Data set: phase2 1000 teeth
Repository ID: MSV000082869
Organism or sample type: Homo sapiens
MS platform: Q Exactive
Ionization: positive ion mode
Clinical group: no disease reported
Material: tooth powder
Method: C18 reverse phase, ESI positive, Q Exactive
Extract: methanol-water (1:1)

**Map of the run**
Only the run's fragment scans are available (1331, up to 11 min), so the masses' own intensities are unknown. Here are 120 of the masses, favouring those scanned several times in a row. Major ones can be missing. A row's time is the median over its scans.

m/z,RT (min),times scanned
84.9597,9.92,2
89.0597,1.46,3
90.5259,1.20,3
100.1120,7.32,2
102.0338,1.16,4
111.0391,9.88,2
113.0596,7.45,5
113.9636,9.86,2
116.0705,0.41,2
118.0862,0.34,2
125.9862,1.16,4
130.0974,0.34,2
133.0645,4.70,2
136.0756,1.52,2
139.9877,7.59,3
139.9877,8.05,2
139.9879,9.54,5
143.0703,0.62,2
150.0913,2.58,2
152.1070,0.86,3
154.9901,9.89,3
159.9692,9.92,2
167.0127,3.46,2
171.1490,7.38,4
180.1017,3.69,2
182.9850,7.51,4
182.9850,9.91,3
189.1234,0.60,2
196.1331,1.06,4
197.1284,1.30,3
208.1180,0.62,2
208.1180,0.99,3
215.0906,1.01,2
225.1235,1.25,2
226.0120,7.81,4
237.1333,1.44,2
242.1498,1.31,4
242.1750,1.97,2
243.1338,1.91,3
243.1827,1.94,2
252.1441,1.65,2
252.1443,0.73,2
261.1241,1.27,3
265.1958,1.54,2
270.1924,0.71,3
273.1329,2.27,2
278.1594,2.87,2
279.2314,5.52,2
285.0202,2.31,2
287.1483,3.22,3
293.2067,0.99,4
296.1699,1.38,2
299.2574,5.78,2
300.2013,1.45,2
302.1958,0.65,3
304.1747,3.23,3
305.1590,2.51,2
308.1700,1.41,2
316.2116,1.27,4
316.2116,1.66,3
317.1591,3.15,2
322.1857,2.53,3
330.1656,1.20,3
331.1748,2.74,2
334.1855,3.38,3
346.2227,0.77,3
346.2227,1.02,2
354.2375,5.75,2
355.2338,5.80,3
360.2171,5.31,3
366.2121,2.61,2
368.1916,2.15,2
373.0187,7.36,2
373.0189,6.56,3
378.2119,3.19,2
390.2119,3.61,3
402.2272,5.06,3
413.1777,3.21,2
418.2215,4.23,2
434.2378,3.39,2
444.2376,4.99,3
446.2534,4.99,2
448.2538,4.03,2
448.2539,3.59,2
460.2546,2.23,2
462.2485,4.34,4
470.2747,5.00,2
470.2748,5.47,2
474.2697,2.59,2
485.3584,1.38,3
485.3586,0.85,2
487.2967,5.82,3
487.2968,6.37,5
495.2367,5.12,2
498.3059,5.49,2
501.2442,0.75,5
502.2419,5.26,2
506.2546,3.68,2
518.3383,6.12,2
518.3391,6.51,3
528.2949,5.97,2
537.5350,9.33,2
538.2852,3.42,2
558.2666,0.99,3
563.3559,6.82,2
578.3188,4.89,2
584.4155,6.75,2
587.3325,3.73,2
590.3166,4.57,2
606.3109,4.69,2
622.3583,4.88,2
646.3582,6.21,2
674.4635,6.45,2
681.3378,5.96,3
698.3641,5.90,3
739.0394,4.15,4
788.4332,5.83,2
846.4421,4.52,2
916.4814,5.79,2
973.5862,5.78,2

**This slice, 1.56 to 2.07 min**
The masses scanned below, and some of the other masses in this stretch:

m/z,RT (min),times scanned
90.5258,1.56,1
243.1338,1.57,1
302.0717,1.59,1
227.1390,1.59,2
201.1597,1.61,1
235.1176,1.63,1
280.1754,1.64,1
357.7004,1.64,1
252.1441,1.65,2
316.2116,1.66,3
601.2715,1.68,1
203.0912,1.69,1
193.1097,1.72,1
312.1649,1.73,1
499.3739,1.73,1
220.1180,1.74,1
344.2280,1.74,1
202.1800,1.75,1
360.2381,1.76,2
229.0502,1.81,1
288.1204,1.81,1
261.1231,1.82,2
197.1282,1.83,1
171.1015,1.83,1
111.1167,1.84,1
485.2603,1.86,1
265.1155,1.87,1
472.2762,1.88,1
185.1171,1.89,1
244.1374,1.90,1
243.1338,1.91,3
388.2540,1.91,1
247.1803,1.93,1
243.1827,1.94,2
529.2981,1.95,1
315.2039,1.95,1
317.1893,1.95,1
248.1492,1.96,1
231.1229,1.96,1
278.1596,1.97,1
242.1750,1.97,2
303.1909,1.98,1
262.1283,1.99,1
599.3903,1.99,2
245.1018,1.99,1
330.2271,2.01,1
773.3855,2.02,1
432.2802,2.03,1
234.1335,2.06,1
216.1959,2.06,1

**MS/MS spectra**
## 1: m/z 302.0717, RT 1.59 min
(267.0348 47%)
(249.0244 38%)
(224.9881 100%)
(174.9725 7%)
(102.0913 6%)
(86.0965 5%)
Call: Losses from the precursor: H2O + NH3 to 267.0348. Formula candidates: C12H17ClN3O2S+, score 0.65. The first would be C12H16ClN3O2S as [M+H]+. Assuming C12H17ClN3O2S+: peaks explained: 267.0348 C12H12ClN2OS+, 249.0244 C12H10ClN2S+, 224.9881 C9H6ClN2OS+, 174.9725 C5H4ClN2OS+, 102.0913 C5H12NO+, 86.0965 C5H12N+.

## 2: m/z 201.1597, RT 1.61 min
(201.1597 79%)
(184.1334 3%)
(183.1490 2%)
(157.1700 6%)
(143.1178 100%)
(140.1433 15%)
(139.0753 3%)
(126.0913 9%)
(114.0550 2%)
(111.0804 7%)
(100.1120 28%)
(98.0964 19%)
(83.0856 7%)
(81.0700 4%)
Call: Likely formula C10H20N2O2 ([M+H]+, ion C10H21N2O2+).
Candidates for C10H20N2O2 [M+H]+, with the chance of each:
- 11% prop-2-enyl N-(6-aminohexyl)carbamate, C=CCOC(=O)NCCCCCCN
- 89% none of these
Peak formulas, by exact mass:
- 83.0856: C6H11+
- 98.0964: C6H12N+
- 100.1120: C6H14N+
- 111.0804: C7H11O+ (C3H10N2O lost)
- 126.0913: C7H12NO+ (C3H9NO lost)
- 140.1433: C9H18N+ (CH3NO2 lost)
- 143.1178: C7H15N2O+ (C3H6O lost)
- 157.1700: C9H21N2+ (CO2 lost)
- 201.1597: precursor

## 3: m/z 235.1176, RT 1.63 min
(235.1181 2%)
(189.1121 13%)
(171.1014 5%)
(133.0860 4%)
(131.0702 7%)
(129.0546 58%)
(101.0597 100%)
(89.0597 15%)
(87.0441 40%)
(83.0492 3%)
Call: Ion formula C10H19O6+; adduct and structure open.
Peak formulas, by exact mass:
- 87.0441: C4H7O2+
- 89.0597: C4H9O2+
- 101.0597: C5H9O2+
- 129.0546: C6H9O3+
- 131.0702: C6H11O3+
- 133.0860: C6H13O3+
- 171.1014: C9H15O3+ (CH2O2 + H2O lost)
- 189.1121: C9H17O4+ (CH2O2 lost)
- 235.1181: precursor

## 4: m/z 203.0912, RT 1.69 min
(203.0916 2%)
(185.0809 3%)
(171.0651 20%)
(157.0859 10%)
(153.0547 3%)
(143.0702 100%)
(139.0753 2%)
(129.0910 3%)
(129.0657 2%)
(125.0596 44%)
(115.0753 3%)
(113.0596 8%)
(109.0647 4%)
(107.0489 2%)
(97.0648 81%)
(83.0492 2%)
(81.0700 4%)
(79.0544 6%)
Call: Ion formula C9H15O5+; adduct and structure open.
Peak formulas, by exact mass:
- 79.0544: C6H7+
- 81.0700: C6H9+
- 97.0648: C6H9O+
- 113.0596: C6H9O2+ (C3H6O3 lost)
- 125.0596: C7H9O2+ (C2H6O3 lost)
- 143.0702: C7H11O3+ (C2H4O2 lost)
- 157.0859: C8H13O3+ (CH2O2 lost)
- 171.0651: C8H11O4+ (CH4O lost)
- 203.0916: precursor

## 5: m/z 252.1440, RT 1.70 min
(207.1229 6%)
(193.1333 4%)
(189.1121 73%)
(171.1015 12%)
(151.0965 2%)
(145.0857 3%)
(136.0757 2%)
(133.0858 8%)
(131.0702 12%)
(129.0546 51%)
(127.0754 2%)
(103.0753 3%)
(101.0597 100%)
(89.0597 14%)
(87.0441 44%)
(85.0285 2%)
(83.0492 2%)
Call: Ion formula C10H22NO6+; adduct and structure open.
Peak formulas, by exact mass:
- 87.0441: C4H7O2+
- 89.0597: C4H9O2+
- 101.0597: C5H9O2+
- 129.0546: C6H9O3+
- 131.0702: C6H11O3+
- 133.0858: C6H13O3+
- 171.1015: C9H15O3+
- 189.1121: C9H17O4+ (CH5NO2 lost)
- 207.1229: C9H19O5+ (CH3NO lost)

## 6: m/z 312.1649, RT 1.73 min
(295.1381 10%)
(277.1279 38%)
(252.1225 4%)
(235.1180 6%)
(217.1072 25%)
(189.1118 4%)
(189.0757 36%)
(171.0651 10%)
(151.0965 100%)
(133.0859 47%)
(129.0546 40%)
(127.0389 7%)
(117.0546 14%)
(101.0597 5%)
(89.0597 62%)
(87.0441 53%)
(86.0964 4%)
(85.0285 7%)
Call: Likely formula C12H22O8 ([M+NH4]+, ion C12H26NO8+).
Peak formulas, by exact mass:
- 85.0285: C4H5O2+
- 87.0441: C4H7O2+
- 89.0597: C4H9O2+
- 101.0597: C5H9O2+
- 117.0546: C5H9O3+
- 127.0389: C6H7O3+
- 129.0546: C6H9O3+
- 133.0859: C6H13O3+
- 151.0965: C6H15O4+
- 171.0651: C8H11O4+
- 217.1072: C10H17O5+
- 235.1180: C10H19O6+ (C2H7NO2 lost)
- 277.1279: C12H21O7+ (H2O + NH3 lost)
- 295.1381: C12H23O8+ (NH3 lost)

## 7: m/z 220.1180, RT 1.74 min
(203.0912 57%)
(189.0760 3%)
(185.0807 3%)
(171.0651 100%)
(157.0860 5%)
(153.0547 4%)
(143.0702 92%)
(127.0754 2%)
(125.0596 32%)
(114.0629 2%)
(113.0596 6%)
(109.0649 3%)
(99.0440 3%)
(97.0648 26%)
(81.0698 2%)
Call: Likely formula C9H14O5 ([M+NH4]+, ion C9H18NO5+).
Peak formulas, by exact mass:
- 97.0648: C6H9O+
- 113.0596: C6H9O2+
- 125.0596: C7H9O2+
- 143.0702: C7H11O3+ (C2H7NO2 lost)
- 153.0547: C8H9O3+
- 157.0860: C8H13O3+ (CH5NO2 lost)
- 171.0651: C8H11O4+
- 203.0912: C9H15O5+ (NH3 lost)

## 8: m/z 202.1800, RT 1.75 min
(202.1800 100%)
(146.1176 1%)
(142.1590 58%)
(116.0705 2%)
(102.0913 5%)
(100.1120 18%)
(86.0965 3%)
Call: Likely formula C11H23NO2 ([M+H]+, ion C11H24NO2+). Class: Carboxylic acids and derivatives.
Peak formulas, by exact mass:
- 86.0965: C5H12N+
- 100.1120: C6H14N+
- 102.0913: C5H12NO+
- 142.1590: C9H20N+ (C2H4O2 lost)
- 202.1800: precursor

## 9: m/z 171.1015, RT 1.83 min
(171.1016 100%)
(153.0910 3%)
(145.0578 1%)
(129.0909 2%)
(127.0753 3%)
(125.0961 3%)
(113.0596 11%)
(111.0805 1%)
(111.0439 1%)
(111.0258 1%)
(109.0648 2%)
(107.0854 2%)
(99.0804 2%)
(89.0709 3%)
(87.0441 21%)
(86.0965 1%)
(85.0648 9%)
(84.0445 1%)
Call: Ion formula C9H15O3+; adduct and structure open.
Peak formulas, by exact mass:
- 85.0648: C5H9O+ (C4H6O2 lost)
- 87.0441: C4H7O2+ (C5H8O lost)
- 99.0804: C6H11O+ (C3H4O2 lost)
- 107.0854: C8H11+ (CH2O2 + H2O lost)
- 109.0648: C7H9O+ (C2H6O2 lost)
- 111.0439: C6H7O2+ (C3H8O lost)
- 111.0805: C7H11O+ (C2H4O2 lost)
- 113.0596: C6H9O2+ (C3H6O lost)
- 125.0961: C8H13O+ (CH2O2 lost)
- 127.0753: C7H11O2+ (C2H4O lost)
- 129.0909: C7H13O2+ (C2H2O lost)
- 153.0910: C9H13O2+ (H2O lost)
- 171.1016: precursor

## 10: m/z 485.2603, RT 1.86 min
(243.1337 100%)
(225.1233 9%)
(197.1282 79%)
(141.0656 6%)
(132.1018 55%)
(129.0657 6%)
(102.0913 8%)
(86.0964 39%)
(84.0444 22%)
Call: Best ion formula, uncertain: C22H37N4O8+. Class: Carboxylic acids and derivatives.
Peak formulas, by exact mass:
- 84.0444: C4H6NO+
- 86.0964: C5H12N+
- 102.0913: C5H12NO+
- 129.0657: C5H9N2O2+
- 132.1018: C6H14NO2+
- 141.0656: C6H9N2O2+
- 197.1282: C10H17N2O2+
- 225.1233: C11H17N2O3+
- 243.1337: C11H19N2O4+

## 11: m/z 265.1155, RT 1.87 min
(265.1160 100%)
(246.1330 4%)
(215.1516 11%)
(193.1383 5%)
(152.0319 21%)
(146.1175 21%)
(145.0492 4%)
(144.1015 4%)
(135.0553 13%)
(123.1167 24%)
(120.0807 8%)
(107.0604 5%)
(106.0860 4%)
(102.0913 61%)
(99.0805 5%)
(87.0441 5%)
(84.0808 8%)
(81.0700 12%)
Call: Likely formula C11H18N2O4 ([M+Na]+, ion C11H18N2NaO4+).
Candidates for C11H18N2O4 [M+Na]+, with the chance of each:
- 10% Pyroglutamylleucine, CC(C)CC(NC(=O)C1CCC(=O)N1)C(=O)O
- 7% CC(C)CC1NC(=O)C(CCC(=O)O)NC1=O
- 5% PyroglutamylIsoleucine, CCC(C)C(NC(=O)C1CCC(=O)N1)C(=O)O
- 78% none of these
Peak formulas, by exact mass:
- 81.0700: C6H9+
- 84.0808: C5H10N+
- 87.0441: C4H7O2+
- 99.0805: C6H11O+
- 102.0913: C5H12NO+
- 106.0860: C4H12NO2+
- 107.0604: C6H7N2+
- 120.0807: C8H10N+
- 123.1167: C9H15+
- 135.0553: C7H7N2O+
- 144.1015: C7H14NO2+
- 145.0492: C6H9O4+
- 146.1175: C7H16NO2+
- 152.0319: C5H7NNaO3+
- 265.1160: precursor

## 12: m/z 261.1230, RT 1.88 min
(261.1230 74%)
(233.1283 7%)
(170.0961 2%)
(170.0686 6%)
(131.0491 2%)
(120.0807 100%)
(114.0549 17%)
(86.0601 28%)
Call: Level 3: C14H16N2O3 | [M+H]+ | cyclo(Phe-4-Hyp) or isomer | O=C1NC(Cc2ccccc2)C(=O)N2CC(O)CC12. Class: Organic acids and derivatives > Carboxylic acids and derivatives.
Peak formulas, by exact mass:
- 114.0549: C5H8NO2+
- 120.0807: C8H10N+
- 131.0491: C9H7O+
- 233.1283: C13H17N2O2+ (CO lost)
- 261.1230: precursor

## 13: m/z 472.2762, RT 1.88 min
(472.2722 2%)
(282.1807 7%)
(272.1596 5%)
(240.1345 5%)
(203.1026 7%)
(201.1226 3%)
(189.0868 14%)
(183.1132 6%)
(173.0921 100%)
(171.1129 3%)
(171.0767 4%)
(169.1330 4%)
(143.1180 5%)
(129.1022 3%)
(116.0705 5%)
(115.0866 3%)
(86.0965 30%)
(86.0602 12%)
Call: Small ions: 173.0921 C7H13N2O3+, 143.1180 C7H15N2O+, 116.0705 C5H10NO2+, 86.0965 C5H12N+, 86.0602 C4H8NO+. Commonly read as 86.0965 (leucine or isoleucine immonium), though other structures fit. Formula candidates: C21H38N5O7+, score 0.16.

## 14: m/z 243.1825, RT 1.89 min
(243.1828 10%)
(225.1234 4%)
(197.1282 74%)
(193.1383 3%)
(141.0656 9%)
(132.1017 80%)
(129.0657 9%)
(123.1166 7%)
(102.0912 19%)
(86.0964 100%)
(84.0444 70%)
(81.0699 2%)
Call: Small ions: 141.0656 C6H9N2O2+, 132.1017 C6H14NO2+, 129.0657 C5H9N2O2+, 123.1166 C9H15+, 102.0912 C5H12NO+, 86.0964 C5H12N+, 84.0444 C4H6NO+. Commonly read as 86.0964 (leucine or isoleucine immonium), 84.0444 (glutamate or glutamine fragment), though other structures fit.

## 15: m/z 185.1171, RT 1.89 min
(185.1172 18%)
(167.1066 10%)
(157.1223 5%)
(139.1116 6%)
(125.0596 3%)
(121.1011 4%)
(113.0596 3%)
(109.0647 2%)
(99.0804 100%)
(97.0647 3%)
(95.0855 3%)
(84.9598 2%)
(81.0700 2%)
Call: Ion formula C10H17O3+; adduct and structure open.
Peak formulas, by exact mass:
- 99.0804: C6H11O+ (C4H6O2 lost)
- 121.1011: C9H13+ (CH2O2 + H2O lost)
- 139.1116: C9H15O+ (CH2O2 lost)
- 157.1223: C9H17O2+ (CO lost)
- 167.1066: C10H15O2+ (H2O lost)
- 185.1172: precursor

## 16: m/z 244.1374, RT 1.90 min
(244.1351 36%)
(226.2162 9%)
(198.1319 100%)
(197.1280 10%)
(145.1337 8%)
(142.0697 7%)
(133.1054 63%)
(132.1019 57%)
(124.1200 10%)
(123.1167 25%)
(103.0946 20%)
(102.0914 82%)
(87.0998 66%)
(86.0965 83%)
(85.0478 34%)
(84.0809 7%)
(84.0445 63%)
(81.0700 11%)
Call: Losses from the precursor: CH2O2 to 198.1319. Small ions: 132.1019 C6H14NO2+, 123.1167 C9H15+, 102.0914 C5H12NO+, 86.0965 C5H12N+, 84.0809 C5H10N+, 84.0445 C4H6NO+, 81.0700 C6H9+. Commonly read as 86.0965 (leucine or isoleucine immonium), 84.0445 (glutamate or glutamine fragment), though other structures fit. Formula candidates: C12H22NO2S+, score 0.09.

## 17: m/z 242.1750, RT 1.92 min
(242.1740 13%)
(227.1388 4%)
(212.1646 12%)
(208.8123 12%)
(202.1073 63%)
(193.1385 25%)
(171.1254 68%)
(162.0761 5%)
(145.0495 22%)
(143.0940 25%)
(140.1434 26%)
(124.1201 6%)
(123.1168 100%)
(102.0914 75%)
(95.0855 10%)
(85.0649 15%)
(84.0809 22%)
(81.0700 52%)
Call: Best ion formula, uncertain: C13H24NO3+. This ion alone may not settle the call.
Peak formulas, by exact mass:
- 81.0700: C6H9+
- 85.0649: C5H9O+
- 95.0855: C7H11+
- 123.1168: C9H15+
- 212.1646: C12H22NO2+ (CH2O lost)
- 242.1740: precursor

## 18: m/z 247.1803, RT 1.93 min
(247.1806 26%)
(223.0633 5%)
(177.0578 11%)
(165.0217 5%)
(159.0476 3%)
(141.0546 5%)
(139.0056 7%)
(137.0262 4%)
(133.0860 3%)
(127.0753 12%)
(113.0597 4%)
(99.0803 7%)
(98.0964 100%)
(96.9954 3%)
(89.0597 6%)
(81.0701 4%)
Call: Likely mepivacaine, Cc1cccc(C)c1NC(=O)C1CCCCN1C (C15H22N2O, [M+H]+). Class: Piperidines.
Candidates for C15H22N2O [M+H]+, with the chance of each:
- 84% mepivacaine, Cc1cccc(C)c1NC(=O)C1CCCCN1C
- 16% none of these
Peak formulas, by exact mass:
- 81.0701: C6H9+
- 98.0964: C6H12N+ (*C1CCCCN1C)
- 99.0803: C6H11O+
- 247.1806: precursor

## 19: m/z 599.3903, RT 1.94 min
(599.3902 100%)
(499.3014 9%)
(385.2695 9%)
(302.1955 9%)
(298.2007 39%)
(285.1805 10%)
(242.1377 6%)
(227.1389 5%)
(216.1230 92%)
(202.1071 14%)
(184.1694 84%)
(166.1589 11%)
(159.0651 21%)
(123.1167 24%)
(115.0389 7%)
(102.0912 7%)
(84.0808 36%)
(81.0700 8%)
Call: Best ion formula, uncertain: C31H55N2O9+.
Peak formulas, by exact mass:
- 81.0700: C6H9+
- 84.0808: C5H10N+
- 102.0912: C5H12NO+
- 115.0389: C5H7O3+
- 123.1167: C9H15+
- 159.0651: C7H11O4+
- 166.1589: C11H20N+
- 184.1694: C11H22NO+
- 202.1071: C9H16NO4+
- 216.1230: C10H18NO4+
- 227.1389: C11H19N2O3+
- 242.1377: C12H20NO4+
- 285.1805: C14H25N2O4+
- 298.2007: C16H28NO4+
- 302.1955: C15H28NO5+
- 385.2695: C20H37N2O5+
- 499.3014: C25H43N2O8+
- 599.3902: precursor

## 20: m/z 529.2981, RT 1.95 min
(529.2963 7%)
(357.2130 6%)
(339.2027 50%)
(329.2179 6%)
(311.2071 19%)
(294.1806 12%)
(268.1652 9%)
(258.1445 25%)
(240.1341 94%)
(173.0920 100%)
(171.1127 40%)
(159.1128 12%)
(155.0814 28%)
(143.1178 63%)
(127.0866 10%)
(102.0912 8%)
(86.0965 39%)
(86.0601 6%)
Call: Small ions: 173.0920 C7H13N2O3+, 171.1127 C8H15N2O2+, 159.1128 C7H15N2O2+, 155.0814 C7H11N2O2+, 143.1178 C7H15N2O+, 127.0866 C6H11N2O+, 102.0912 C5H12NO+, 86.0965 C5H12N+, 86.0601 C4H8NO+. Commonly read as 86.0965 (leucine or isoleucine immonium), though other structures fit. Formula candidates: C23H41N6O8+, score 0.12.

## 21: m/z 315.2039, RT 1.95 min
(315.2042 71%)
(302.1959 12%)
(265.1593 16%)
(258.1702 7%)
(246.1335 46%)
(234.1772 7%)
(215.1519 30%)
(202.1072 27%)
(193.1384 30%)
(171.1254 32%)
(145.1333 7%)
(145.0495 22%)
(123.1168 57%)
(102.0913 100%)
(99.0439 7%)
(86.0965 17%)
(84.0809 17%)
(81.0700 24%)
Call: Small ions: 123.1168 C9H15+, 102.0913 C5H12NO+, 99.0439 C5H7O2+, 86.0965 C5H12N+, 84.0809 C5H10N+, 81.0700 C6H9+. Commonly read as 86.0965 (leucine or isoleucine immonium), 84.0809 (lysine or pipecolate immonium), though other structures fit.

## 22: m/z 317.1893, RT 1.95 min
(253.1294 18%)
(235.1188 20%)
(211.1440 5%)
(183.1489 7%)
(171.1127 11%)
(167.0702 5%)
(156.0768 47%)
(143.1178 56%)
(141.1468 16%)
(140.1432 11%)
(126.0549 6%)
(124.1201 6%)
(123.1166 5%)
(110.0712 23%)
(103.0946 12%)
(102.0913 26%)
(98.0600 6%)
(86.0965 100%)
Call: Small ions: 171.1127 C8H15N2O2+, 143.1178 C7H15N2O+, 140.1432 C9H18N+, 126.0549 C6H8NO2+, 123.1166 C9H15+, 110.0712 C5H8N3+, 102.0913 C5H12NO+, 98.0600 C5H8NO+, 86.0965 C5H12N+. Commonly read as 110.0712 (histidine immonium), 86.0965 (leucine or isoleucine immonium), though other structures fit.

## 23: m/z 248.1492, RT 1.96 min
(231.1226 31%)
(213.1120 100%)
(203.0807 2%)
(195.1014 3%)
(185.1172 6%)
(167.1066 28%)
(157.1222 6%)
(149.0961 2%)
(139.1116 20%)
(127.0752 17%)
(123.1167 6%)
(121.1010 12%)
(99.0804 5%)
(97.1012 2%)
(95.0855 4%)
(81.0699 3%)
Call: Likely formula C11H18O5 ([M+NH4]+, ion C11H22NO5+).
Peak formulas, by exact mass:
- 95.0855: C7H11+
- 99.0804: C6H11O+
- 121.1010: C9H13+
- 123.1167: C9H15+
- 127.0752: C7H11O2+
- 139.1116: C9H15O+
- 157.1222: C9H17O2+ (C2H5NO3 lost)
- 167.1066: C10H15O2+
- 185.1172: C10H17O3+ (CH5NO2 lost)
- 213.1120: C11H17O4+ (H2O + NH3 lost)
- 231.1226: C11H19O5+ (NH3 lost)

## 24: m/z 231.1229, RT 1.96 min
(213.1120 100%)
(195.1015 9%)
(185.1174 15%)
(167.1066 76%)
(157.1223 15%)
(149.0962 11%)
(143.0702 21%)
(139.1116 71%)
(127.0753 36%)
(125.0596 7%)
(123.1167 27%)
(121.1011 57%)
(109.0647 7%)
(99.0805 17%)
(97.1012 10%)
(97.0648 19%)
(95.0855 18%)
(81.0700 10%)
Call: Elutes with scan 23, and the two masses fit one molecule, C11H18O5, as [M+NH4]+ there and [M+H]+ here. So this ion is probably C11H19O5+.
Peak formulas, by exact mass:
- 81.0700: C6H9+
- 95.0855: C7H11+
- 97.0648: C6H9O+
- 97.1012: C7H13+
- 99.0805: C6H11O+
- 109.0647: C7H9O+
- 121.1011: C9H13+
- 123.1167: C9H15+
- 125.0596: C7H9O2+
- 127.0753: C7H11O2+
- 139.1116: C9H15O+ (C2H4O4 lost)
- 143.0702: C7H11O3+ (C4H8O2 lost)
- 149.0962: C10H13O+
- 157.1223: C9H17O2+ (C2H2O3 lost)
- 167.1066: C10H15O2+ (CH2O2 + H2O lost)
- 185.1174: C10H17O3+ (CH2O2 lost)
- 195.1015: C11H15O3+ (2 H2O lost)
- 213.1120: C11H17O4+ (H2O lost)

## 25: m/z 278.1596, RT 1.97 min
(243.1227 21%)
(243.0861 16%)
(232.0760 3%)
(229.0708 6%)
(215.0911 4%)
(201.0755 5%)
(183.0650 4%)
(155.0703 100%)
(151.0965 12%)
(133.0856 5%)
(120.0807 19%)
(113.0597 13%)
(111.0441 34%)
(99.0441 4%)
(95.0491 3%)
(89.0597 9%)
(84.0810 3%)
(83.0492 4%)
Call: Best ion formula, uncertain: C12H24NO6+. Much of the strong signal is not assigned to this ion.

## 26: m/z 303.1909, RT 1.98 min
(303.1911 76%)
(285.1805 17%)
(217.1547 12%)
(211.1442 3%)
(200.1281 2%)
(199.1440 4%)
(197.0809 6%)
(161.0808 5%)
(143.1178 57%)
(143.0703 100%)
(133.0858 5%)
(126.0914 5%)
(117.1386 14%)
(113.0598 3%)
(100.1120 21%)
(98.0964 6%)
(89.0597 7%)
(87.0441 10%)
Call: Likely formula C14H26N2O5 ([M+H]+, ion C14H27N2O5+).
Peak formulas, by exact mass:
- 87.0441: C4H7O2+
- 89.0597: C4H9O2+
- 98.0964: C6H12N+
- 100.1120: C6H14N+
- 117.1386: C6H17N2+
- 126.0914: C7H12NO+
- 133.0858: C6H13O3+
- 143.0703: C7H11O3+
- 143.1178: C7H15N2O+
- 161.0808: C7H13O4+
- 199.1440: C10H19N2O2+
- 217.1547: C10H21N2O3+ (C4H6O2 lost)
- 285.1805: C14H25N2O4+ (H2O lost)
- 303.1911: precursor

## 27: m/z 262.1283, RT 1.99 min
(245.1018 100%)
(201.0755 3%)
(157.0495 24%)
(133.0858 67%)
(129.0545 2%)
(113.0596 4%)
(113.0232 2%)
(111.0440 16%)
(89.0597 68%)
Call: Ion formula C11H20NO6+; adduct and structure open.
Peak formulas, by exact mass:
- 89.0597: C4H9O2+
- 111.0440: C6H7O2+
- 113.0596: C6H9O2+
- 133.0858: C6H13O3+
- 157.0495: C7H9O4+
- 245.1018: C11H17O6+ (NH3 lost)

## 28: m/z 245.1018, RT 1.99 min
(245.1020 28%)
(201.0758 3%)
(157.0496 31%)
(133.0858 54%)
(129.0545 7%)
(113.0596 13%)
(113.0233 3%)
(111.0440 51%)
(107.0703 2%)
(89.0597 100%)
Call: Best ion formula, uncertain: C11H17O6+.
Peak formulas, by exact mass:
- 89.0597: C4H9O2+
- 111.0440: C6H7O2+
- 113.0596: C6H9O2+
- 129.0545: C6H9O3+
- 133.0858: C6H13O3+
- 157.0496: C7H9O4+ (C4H8O2 lost)
- 245.1020: precursor

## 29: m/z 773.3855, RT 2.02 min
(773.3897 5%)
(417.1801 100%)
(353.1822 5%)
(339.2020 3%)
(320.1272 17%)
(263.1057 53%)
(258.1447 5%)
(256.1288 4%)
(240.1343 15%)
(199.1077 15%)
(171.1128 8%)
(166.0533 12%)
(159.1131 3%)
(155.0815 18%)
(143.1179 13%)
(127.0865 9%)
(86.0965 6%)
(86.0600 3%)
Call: Small ions: 171.1128 C8H15N2O2+, 155.0815 C7H11N2O2+, 143.1179 C7H15N2O+, 127.0865 C6H11N2O+, 86.0965 C5H12N+.

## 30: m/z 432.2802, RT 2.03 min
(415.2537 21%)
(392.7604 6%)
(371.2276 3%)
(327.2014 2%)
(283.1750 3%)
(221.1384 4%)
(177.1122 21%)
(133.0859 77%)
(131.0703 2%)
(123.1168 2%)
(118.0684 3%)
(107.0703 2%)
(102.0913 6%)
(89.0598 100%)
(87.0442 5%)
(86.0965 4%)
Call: Likely Nonaethylene glycol, OCCOCCOCCOCCOCCOCCOCCOCCOCCO (C18H38O10, [M+NH4]+). Class: Organooxygen compounds.
Candidates for C18H38O10 [M+NH4]+, with the chance of each:
- 87% Nonaethylene glycol, OCCOCCOCCOCCOCCOCCOCCOCCOCCO
- 13% none of these
Peak formulas, by exact mass:
- 87.0442: C4H7O2+
- 89.0598: C4H9O2+ (*CCOCCO)
- 133.0859: C6H13O3+ (*CCOCCOCCO)
- 177.1122: C8H17O4+ (*CCOCCOCCOCCO)
- 415.2537: C18H39O10+ (NH3 lost)

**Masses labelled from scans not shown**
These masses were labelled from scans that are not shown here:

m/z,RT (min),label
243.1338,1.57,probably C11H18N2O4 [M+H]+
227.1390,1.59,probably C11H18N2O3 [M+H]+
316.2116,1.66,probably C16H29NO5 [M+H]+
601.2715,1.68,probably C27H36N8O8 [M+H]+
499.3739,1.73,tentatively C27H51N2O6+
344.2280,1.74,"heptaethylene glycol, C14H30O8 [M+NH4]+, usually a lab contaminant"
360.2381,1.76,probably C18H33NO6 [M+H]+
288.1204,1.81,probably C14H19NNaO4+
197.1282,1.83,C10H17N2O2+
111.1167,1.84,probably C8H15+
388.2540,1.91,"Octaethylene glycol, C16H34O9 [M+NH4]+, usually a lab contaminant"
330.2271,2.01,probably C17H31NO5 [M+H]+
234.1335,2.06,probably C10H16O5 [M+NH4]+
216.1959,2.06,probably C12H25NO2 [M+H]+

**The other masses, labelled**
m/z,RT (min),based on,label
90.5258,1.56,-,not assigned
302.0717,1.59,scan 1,not assigned
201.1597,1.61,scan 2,probably C10H20N2O2 [M+H]+
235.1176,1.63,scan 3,C10H19O6+
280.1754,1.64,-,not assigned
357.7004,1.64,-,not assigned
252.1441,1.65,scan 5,C10H22NO6+
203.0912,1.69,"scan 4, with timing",probably [M+H]+ of the molecule that gives 220.1180 (C9H14O5)
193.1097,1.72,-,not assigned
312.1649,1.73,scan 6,probably C12H22O8 [M+NH4]+
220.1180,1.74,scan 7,probably C9H14O5 [M+NH4]+
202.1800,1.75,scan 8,probably C11H23NO2 [M+H]+
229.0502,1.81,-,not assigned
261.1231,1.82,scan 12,"tentatively cyclo(Phe-4-Hyp) or an isomer, C14H16N2O3 [M+H]+"
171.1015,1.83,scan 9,C9H15O3+
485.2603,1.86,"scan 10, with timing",probably [2M+H]+ of the molecule that gives 265.1155 (C11H18N2O4)
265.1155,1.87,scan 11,probably C11H18N2O4 [M+Na]+
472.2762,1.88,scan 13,not assigned
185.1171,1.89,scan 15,C10H17O3+
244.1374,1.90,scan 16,not assigned
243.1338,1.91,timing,probably [M+H]+ of the molecule that gives 265.1155 (C11H18N2O4)
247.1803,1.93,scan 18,"likely mepivacaine, C15H22N2O [M+H]+"
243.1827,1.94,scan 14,not assigned
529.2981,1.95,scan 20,not assigned
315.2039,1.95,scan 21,not assigned
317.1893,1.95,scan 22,not assigned
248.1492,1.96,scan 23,probably C11H18O5 [M+NH4]+
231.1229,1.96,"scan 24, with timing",probably [M+H]+ of the molecule that gives 248.1492 (C11H18O5)
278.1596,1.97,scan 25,tentatively C12H24NO6+ (the spectrum may be mixed)
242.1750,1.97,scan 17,tentatively C13H24NO3+
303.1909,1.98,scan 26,probably C14H26N2O5 [M+H]+
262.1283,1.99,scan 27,C11H20NO6+
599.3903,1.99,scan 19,tentatively C31H55N2O9+
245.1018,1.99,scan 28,tentatively C11H17O6+
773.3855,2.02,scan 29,not assigned
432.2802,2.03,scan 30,"likely Nonaethylene glycol, C18H38O10 [M+NH4]+, usually a lab contaminant"

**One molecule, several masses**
- At 1.74 min, 2 masses probably come from one molecule, C9H14O5: 220.1180 [M+NH4]+ and 203.0912 [M+H]+.
- At 1.87 min, 3 masses probably come from one molecule, C11H18N2O4: 265.1155 [M+Na]+, 243.1338 [M+H]+ and 485.2603 [2M+H]+.
- At 1.96 min, 2 masses probably come from one molecule, C11H18O5: 248.1492 [M+NH4]+ and 231.1229 [M+H]+.